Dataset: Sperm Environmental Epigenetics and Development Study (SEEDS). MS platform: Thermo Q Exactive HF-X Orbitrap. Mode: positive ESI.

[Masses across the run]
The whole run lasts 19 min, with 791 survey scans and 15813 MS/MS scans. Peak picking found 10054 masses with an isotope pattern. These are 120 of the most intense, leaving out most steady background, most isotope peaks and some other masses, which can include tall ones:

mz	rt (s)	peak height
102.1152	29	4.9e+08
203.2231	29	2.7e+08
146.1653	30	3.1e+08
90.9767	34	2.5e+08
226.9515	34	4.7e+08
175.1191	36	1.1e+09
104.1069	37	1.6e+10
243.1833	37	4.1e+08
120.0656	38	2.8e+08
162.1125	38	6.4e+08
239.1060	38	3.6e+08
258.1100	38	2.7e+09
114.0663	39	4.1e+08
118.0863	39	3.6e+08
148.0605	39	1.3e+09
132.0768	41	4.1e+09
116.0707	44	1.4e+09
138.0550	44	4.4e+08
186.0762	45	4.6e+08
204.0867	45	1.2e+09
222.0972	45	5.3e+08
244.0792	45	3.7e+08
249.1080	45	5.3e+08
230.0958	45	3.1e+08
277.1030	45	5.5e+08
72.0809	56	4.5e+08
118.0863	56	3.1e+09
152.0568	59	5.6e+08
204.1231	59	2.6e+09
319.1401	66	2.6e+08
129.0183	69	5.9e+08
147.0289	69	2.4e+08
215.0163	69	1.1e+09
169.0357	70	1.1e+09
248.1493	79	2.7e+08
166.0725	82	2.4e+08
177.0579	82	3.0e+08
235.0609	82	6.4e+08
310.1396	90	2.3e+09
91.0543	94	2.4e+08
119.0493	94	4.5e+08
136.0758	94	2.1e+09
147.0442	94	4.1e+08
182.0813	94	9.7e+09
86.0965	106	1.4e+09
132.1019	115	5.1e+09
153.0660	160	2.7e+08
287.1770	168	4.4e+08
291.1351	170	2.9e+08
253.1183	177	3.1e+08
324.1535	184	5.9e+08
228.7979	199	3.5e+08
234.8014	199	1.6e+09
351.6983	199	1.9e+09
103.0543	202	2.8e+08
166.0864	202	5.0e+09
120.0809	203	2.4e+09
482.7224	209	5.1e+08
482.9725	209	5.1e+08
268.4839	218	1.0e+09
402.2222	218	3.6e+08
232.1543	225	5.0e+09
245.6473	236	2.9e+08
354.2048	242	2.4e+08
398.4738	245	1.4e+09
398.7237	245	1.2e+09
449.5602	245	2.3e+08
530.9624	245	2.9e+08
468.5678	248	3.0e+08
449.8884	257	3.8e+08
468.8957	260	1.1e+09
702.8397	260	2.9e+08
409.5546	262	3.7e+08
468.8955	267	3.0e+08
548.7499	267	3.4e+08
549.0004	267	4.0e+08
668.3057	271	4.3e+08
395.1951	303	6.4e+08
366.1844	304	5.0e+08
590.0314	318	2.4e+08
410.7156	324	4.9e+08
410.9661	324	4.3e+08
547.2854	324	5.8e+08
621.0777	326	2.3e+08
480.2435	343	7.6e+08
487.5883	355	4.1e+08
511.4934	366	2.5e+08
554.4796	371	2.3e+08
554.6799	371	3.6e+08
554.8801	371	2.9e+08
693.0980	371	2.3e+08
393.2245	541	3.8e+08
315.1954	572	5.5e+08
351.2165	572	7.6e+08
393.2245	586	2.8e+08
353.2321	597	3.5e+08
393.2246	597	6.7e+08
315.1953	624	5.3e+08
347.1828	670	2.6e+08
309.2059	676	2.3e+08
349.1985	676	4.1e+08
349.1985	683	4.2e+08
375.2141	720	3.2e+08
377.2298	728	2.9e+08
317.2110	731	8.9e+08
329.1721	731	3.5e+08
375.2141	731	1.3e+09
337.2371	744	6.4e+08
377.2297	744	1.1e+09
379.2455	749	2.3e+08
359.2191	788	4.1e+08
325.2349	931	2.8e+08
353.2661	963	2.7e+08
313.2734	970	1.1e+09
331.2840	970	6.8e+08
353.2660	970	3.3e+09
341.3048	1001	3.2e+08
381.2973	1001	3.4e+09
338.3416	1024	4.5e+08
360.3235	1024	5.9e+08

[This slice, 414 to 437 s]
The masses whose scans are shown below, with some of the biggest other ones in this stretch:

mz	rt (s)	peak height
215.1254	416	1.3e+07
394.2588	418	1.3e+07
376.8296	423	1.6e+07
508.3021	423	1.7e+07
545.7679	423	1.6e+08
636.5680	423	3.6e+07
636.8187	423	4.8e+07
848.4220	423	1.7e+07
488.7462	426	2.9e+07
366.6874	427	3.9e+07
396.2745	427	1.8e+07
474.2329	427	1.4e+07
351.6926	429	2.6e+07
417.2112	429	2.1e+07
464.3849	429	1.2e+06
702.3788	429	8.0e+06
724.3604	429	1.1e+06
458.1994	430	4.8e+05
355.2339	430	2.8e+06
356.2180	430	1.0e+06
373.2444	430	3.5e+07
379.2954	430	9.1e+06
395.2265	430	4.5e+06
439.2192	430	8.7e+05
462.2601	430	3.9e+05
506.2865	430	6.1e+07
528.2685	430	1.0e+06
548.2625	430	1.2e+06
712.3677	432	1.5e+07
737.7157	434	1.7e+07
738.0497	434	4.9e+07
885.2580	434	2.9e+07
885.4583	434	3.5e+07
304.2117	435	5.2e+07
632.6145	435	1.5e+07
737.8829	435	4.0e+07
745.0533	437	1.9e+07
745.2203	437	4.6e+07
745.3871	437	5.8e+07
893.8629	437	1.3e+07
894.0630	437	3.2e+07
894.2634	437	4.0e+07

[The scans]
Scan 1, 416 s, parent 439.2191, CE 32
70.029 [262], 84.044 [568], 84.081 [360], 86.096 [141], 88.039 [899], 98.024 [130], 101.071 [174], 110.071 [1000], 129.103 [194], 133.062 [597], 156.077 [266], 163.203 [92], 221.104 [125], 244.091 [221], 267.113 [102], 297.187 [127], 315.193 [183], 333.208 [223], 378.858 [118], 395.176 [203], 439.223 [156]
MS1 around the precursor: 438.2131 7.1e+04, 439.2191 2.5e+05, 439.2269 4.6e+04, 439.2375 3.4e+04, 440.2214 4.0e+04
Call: Fragments with one fitting formula: 156.077 C6H10N3O2+, 129.103 C6H13N2O+, 110.071 C5H8N3+, 101.071 C4H9N2O+, 98.024 C4H4NO2+, 88.039 C3H6NO2+, 86.096 C5H12N+, 84.081 C5H10N+, 84.044 C4H6NO+, 70.029 C3H4NO+. Possible markers: 110.071 (histidine immonium), 84.081 (lysine or pipecolate immonium), 84.044 (glutamate or glutamine fragment).

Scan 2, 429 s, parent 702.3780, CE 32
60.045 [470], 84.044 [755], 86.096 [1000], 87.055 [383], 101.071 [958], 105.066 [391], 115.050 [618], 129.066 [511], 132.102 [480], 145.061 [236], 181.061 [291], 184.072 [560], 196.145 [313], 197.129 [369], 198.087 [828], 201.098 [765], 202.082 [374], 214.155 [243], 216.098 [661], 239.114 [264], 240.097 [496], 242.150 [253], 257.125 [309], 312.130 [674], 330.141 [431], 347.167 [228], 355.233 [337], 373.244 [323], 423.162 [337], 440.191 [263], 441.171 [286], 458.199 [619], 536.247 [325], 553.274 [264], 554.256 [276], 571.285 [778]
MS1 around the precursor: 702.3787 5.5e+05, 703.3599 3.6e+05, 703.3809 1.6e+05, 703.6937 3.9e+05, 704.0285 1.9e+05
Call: Fragments with one fitting formula: 145.061 C5H9N2O3+, 132.102 C6H14NO2+, 129.066 C5H9N2O2+, 115.050 C4H7N2O2+, 105.066 C3H9N2O2+, 101.071 C4H9N2O+, 87.055 C3H7N2O+, 86.096 C5H12N+, 84.044 C4H6NO+, 60.045 C2H6NO+. Possible markers: 84.044 (glutamate or glutamine fragment). Candidate ion formulas, none certain: C28H56N5O15+ 0.20.

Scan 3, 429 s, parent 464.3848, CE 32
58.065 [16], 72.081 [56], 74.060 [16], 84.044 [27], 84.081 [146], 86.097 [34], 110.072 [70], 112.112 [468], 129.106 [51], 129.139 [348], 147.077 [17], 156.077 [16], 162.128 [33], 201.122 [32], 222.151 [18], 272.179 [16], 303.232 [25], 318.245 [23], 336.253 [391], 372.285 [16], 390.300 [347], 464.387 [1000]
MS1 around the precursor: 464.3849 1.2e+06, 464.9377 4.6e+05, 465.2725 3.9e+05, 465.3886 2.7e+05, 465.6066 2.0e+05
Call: Tentative composition C27H50N3O3+. Confidence 0.74.
Peak formulas, by exact mass: 464.387 precursor; 390.300 C24H40NO3+; 336.253 C20H34NO3+; 303.232 C20H31O2+; 162.128 C11H16N+; 129.139 C7H17N2+; 112.112 C7H14N+; 110.072 C5H8N3+; 86.097 C5H12N+; 84.081 C5H10N+; 84.044 C4H6NO+; 72.081 C4H10N+

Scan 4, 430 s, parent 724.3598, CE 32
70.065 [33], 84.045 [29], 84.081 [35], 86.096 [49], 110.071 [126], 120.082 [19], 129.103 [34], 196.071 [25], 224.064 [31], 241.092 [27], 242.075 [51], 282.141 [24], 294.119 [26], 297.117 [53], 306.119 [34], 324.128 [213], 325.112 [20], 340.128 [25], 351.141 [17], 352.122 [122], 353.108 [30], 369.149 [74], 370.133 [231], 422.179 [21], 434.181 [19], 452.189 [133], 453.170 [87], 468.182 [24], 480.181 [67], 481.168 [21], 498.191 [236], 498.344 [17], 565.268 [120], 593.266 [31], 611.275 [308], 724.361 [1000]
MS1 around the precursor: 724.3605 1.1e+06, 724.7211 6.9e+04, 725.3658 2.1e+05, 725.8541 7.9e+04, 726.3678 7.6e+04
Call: C29H51N9NaO11+; most likely C29H51N9O11 as [M+Na]+. No structure assigned. Another ion of the same compound would help confirm this. Confidence 0.88.
Peak formulas, by exact mass: 724.361 precursor; 611.275 C23H40N8NaO10+; 593.266 C23H38N8NaO9+; 498.191 C14H28N9O11+; 468.182 C16H27N7NaO8+; 434.181 C22H28NO8+; 129.103 C6H13N2O+; 120.082 C8H10N+; 110.071 C5H8N3+; 86.096 C5H12N+; 84.081 C5H10N+; 84.045 C4H6NO+; 70.065 C4H8N+

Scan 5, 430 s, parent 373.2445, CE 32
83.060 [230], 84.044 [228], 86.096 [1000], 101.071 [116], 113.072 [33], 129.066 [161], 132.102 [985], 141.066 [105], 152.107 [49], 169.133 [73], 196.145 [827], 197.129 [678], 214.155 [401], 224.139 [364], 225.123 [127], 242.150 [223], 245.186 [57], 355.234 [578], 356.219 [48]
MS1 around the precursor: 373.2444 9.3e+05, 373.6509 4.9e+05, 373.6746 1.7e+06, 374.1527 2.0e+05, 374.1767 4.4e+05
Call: C17H33N4O5+; most likely C17H32N4O5 as [M+H]+. No structure assigned. Confidence 1.00. The spectrum may be mixed.
Candidates for C17H32N4O5 [M+H]+, with the chance of each: Gln-Ile-Leu, CCC(C)C(NC(=O)C(N)CCC(N)=O)C(=O)NC(CC(C)C)C(=O)O: 0.13; Gln-Leu-Leu, CC(C)CC(NC(=O)C(CC(C)C)NC(=O)C(N)CCC(N)=O)C(=O)O: 0.12; Gln-Leu-Ile, CCC(C)C(NC(=O)C(CC(C)C)NC(=O)C(N)CCC(N)=O)C(=O)O: 0.08; Gln-Ile-Ile, CCC(C)C(NC(=O)C(NC(=O)C(N)CCC(N)=O)C(C)CC)C(=O)O: 0.06; none of these: 0.61
Peak formulas, by exact mass: 356.219 C17H30N3O5+; 355.234 C17H31N4O4+; 245.186 C12H25N2O3+; 242.150 C11H20N3O3+; 225.123 C11H17N2O3+; 224.139 C11H18N3O2+; 214.155 C10H20N3O2+; 197.129 C10H17N2O2+; 196.145 C10H18N3O+; 169.133 C9H17N2O+; 152.107 C9H14NO+; 141.066 C6H9N2O2+; 132.102 C6H14NO2+; 129.066 C5H9N2O2+; 101.071 C4H9N2O+; 86.096 C5H12N+; 84.044 C4H6NO+; 83.060 C4H7N2+

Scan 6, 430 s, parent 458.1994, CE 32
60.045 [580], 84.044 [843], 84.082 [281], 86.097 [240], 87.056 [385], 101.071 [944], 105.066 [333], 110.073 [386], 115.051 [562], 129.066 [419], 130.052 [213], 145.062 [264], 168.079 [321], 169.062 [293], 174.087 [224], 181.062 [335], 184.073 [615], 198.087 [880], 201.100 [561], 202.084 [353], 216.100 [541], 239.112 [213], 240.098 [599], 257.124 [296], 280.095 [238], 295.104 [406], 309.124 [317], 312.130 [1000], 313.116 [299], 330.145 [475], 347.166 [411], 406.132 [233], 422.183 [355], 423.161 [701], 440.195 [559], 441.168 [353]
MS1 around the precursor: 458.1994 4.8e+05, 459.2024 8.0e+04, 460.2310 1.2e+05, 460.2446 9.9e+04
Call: Fragments with one fitting formula: 129.066 C5H9N2O2+, 105.066 C3H9N2O2+, 101.071 C4H9N2O+, 87.056 C3H7N2O+, 86.097 C5H12N+, 84.044 C4H6NO+, 60.045 C2H6NO+. Possible markers: 84.044 (glutamate or glutamine fragment).

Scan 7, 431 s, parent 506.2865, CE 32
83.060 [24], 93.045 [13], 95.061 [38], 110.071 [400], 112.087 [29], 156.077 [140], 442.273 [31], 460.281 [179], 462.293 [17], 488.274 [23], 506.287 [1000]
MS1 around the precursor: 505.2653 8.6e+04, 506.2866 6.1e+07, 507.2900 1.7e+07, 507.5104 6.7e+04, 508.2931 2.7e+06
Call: C26H40N3O7+; most likely C26H39N3O7 as [M+H]+. No structure assigned. Confidence 0.86.
Peak formulas, by exact mass: 506.287 precursor; 488.274 C26H38N3O6+; 460.281 C25H38N3O5+; 156.077 C6H10N3O2+; 112.087 C5H10N3+; 110.071 C5H8N3+; 95.061 C5H7N2+; 83.060 C4H7N2+

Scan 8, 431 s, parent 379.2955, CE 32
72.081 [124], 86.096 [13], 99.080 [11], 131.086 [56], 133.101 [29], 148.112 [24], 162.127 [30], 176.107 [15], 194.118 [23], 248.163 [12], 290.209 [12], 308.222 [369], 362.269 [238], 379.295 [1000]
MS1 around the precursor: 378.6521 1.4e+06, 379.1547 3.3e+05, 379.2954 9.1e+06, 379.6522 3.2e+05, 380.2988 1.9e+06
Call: Tentative composition C22H39N2O3+. Confidence 0.78.
Peak formulas, by exact mass: 379.295 precursor; 362.269 C22H36NO3+; 308.222 C18H30NO3+; 194.118 C11H16NO2+; 176.107 C11H14NO+; 162.127 C11H16N+; 148.112 C10H14N+; 133.101 C10H13+; 131.086 C10H11+; 72.081 C4H10N+

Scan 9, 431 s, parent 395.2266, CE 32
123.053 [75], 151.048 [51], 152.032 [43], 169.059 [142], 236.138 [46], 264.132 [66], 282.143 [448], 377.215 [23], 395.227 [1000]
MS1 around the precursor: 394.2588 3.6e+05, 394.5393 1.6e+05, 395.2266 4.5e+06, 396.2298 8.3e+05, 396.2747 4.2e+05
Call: Elutes with scan 5, and together they fit one molecule, C17H32N4O5, as [M+H]+ there and [M+Na]+ here. The ion is then C17H32N4NaO5+.
Peak formulas, by exact mass: 395.227 precursor; 282.143 C11H21N3NaO4+; 264.132 C11H19N3NaO3+; 236.138 C10H19N3NaO2+; 169.059 C5H10N2NaO3+; 152.032 C5H7NNaO3+; 151.048 C5H8N2NaO2+; 123.053 C4H8N2NaO+

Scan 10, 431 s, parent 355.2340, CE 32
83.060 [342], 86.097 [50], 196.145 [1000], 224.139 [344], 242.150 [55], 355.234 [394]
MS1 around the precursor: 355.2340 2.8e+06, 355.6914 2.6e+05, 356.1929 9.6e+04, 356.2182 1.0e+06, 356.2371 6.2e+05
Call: Appears at about the same time as scan 5, and the two masses fit one molecule, C17H32N4O5, as [M+H]+ there and [M+H-H2O]+ here. The ion is then C17H31N4O4+.
Peak formulas, by exact mass: 355.234 precursor; 242.150 C11H20N3O3+; 224.139 C11H18N3O2+; 196.145 C10H18N3O+; 86.097 C5H12N+; 83.060 C4H7N2+

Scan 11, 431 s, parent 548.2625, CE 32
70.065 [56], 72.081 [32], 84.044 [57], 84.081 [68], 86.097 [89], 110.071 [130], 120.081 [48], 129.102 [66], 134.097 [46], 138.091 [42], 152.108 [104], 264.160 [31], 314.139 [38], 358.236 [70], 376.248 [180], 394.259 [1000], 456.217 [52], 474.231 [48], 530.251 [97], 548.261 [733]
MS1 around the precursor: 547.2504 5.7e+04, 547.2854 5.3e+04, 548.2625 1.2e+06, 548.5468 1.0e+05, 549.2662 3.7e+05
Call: Fragments with one fitting formula: 152.108 C9H14NO+, 110.071 C5H8N3+, 86.097 C5H12N+, 84.081 C5H10N+, 84.044 C4H6NO+, 70.065 C4H8N+.

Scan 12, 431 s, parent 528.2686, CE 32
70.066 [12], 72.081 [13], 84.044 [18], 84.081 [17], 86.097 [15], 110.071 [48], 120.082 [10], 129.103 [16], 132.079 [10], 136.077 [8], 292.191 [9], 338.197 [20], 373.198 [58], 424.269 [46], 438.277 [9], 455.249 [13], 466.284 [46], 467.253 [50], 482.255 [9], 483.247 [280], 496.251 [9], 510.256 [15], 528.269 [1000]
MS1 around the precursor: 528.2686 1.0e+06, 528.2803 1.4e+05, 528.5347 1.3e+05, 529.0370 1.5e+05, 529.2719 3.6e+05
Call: Appears at about the same time as scan 7, and together they fit one molecule, C26H39N3O7, as [M+H]+ there and [M+Na]+ here. The ion is then C26H39N3NaO7+.
Peak formulas, by exact mass: 528.269 precursor; 510.256 C26H37N3NaO6+; 483.247 C25H36N2NaO6+; 467.253 C25H36N2NaO5+; 424.269 C23H38NO6+; 338.197 C18H28NO5+; 129.103 C6H13N2O+; 110.071 C5H8N3+; 86.097 C5H12N+; 84.081 C5H10N+; 84.044 C4H6NO+; 72.081 C4H10N+; 70.066 C4H8N+

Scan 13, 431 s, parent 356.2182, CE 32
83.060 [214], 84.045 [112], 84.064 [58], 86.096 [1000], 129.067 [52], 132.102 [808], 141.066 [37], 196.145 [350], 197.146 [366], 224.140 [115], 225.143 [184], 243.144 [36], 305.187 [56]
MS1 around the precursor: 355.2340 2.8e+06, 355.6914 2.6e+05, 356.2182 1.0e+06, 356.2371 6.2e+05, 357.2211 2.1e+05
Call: Appears at about the same time as scan 5, and the two masses fit one molecule, C17H32N4O5, as [M+H]+ there and [M+H-NH3]+ here. The ion is then C17H30N3O5+.
Peak formulas, by exact mass: 224.140 C11H18N3O2+; 196.145 C10H18N3O+; 132.102 C6H14NO2+; 129.067 C5H9N2O2+; 86.096 C5H12N+; 84.045 C4H6NO+; 83.060 C4H7N2+

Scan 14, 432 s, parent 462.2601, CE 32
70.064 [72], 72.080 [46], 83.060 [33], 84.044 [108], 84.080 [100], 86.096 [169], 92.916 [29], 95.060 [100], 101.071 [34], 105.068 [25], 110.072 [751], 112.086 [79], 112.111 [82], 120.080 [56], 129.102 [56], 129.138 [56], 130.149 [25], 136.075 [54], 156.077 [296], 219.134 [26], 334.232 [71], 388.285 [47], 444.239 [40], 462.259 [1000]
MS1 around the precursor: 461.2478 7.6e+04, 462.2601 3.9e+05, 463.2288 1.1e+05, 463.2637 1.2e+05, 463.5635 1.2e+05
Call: Fragments with one fitting formula: 156.077 C6H10N3O2+, 129.138 C7H17N2+, 110.072 C5H8N3+, 86.096 C5H12N+, 72.080 C4H10N+. Possible markers: 110.072 (histidine immonium), 86.096 (leucine or isoleucine immonium).

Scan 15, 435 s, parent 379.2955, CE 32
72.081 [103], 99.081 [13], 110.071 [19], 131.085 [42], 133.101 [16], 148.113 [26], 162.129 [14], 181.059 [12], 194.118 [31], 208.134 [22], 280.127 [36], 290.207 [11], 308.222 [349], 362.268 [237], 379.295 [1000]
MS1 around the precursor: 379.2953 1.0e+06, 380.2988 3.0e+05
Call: Tentative composition C22H39N2O3+. Confidence 0.78.
Peak formulas, by exact mass: 379.295 precursor; 362.268 C22H36NO3+; 308.222 C18H30NO3+; 208.134 C12H18NO2+; 194.118 C11H16NO2+; 162.129 C11H16N+; 148.113 C10H14N+; 133.101 C10H13+; 72.081 C4H10N+

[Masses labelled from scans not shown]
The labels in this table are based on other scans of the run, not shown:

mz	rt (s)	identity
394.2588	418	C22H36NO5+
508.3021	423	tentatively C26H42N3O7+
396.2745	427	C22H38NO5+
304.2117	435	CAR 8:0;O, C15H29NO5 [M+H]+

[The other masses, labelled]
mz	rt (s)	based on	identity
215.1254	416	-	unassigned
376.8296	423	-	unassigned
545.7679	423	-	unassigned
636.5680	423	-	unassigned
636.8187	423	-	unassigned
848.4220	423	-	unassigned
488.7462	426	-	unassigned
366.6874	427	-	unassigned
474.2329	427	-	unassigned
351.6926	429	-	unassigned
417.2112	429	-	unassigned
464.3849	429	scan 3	tentatively C27H50N3O3+
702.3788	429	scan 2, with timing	probably [M+H]+ of the molecule that gives 724.3604 (C29H51N9O11)
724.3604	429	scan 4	probably C29H51N9O11 [M+Na]+
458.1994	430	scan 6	unassigned
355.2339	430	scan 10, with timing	probably [M+H-H2O]+ of the molecule that gives 373.2444 (C17H32N4O5)
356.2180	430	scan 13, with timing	probably [M+H-NH3]+ of the molecule that gives 373.2444 (C17H32N4O5)
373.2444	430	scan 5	probably C17H32N4O5 [M+H]+ (the spectrum may be mixed)
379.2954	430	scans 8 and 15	tentatively C22H39N2O3+
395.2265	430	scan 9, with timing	probably [M+Na]+ of the molecule that gives 373.2444 (C17H32N4O5)
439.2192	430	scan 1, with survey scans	probably an isotope peak of 438.5507
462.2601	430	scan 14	unassigned
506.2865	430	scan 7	probably C26H39N3O7 [M+H]+
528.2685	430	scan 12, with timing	probably [M+Na]+ of the molecule that gives 506.2865 (C26H39N3O7)
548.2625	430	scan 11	unassigned
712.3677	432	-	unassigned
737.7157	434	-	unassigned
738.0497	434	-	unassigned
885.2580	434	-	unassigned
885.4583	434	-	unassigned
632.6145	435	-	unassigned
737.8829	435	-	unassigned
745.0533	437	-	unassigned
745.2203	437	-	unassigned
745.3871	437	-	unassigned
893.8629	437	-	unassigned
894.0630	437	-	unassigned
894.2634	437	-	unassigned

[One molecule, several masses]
- At 429 s, 2 masses probably come from one molecule, C29H51N9O11: 724.3604 [M+Na]+ and 702.3788 [M+H]+.
- At 430 s, 2 masses probably come from one molecule, C26H39N3O7: 506.2865 [M+H]+ and 528.2685 [M+Na]+.
- At 430 s, 4 masses probably come from one molecule, C17H32N4O5: 373.2444 [M+H]+, 395.2265 [M+Na]+, 355.2339 [M+H-H2O]+ and 356.2180 [M+H-NH3]+.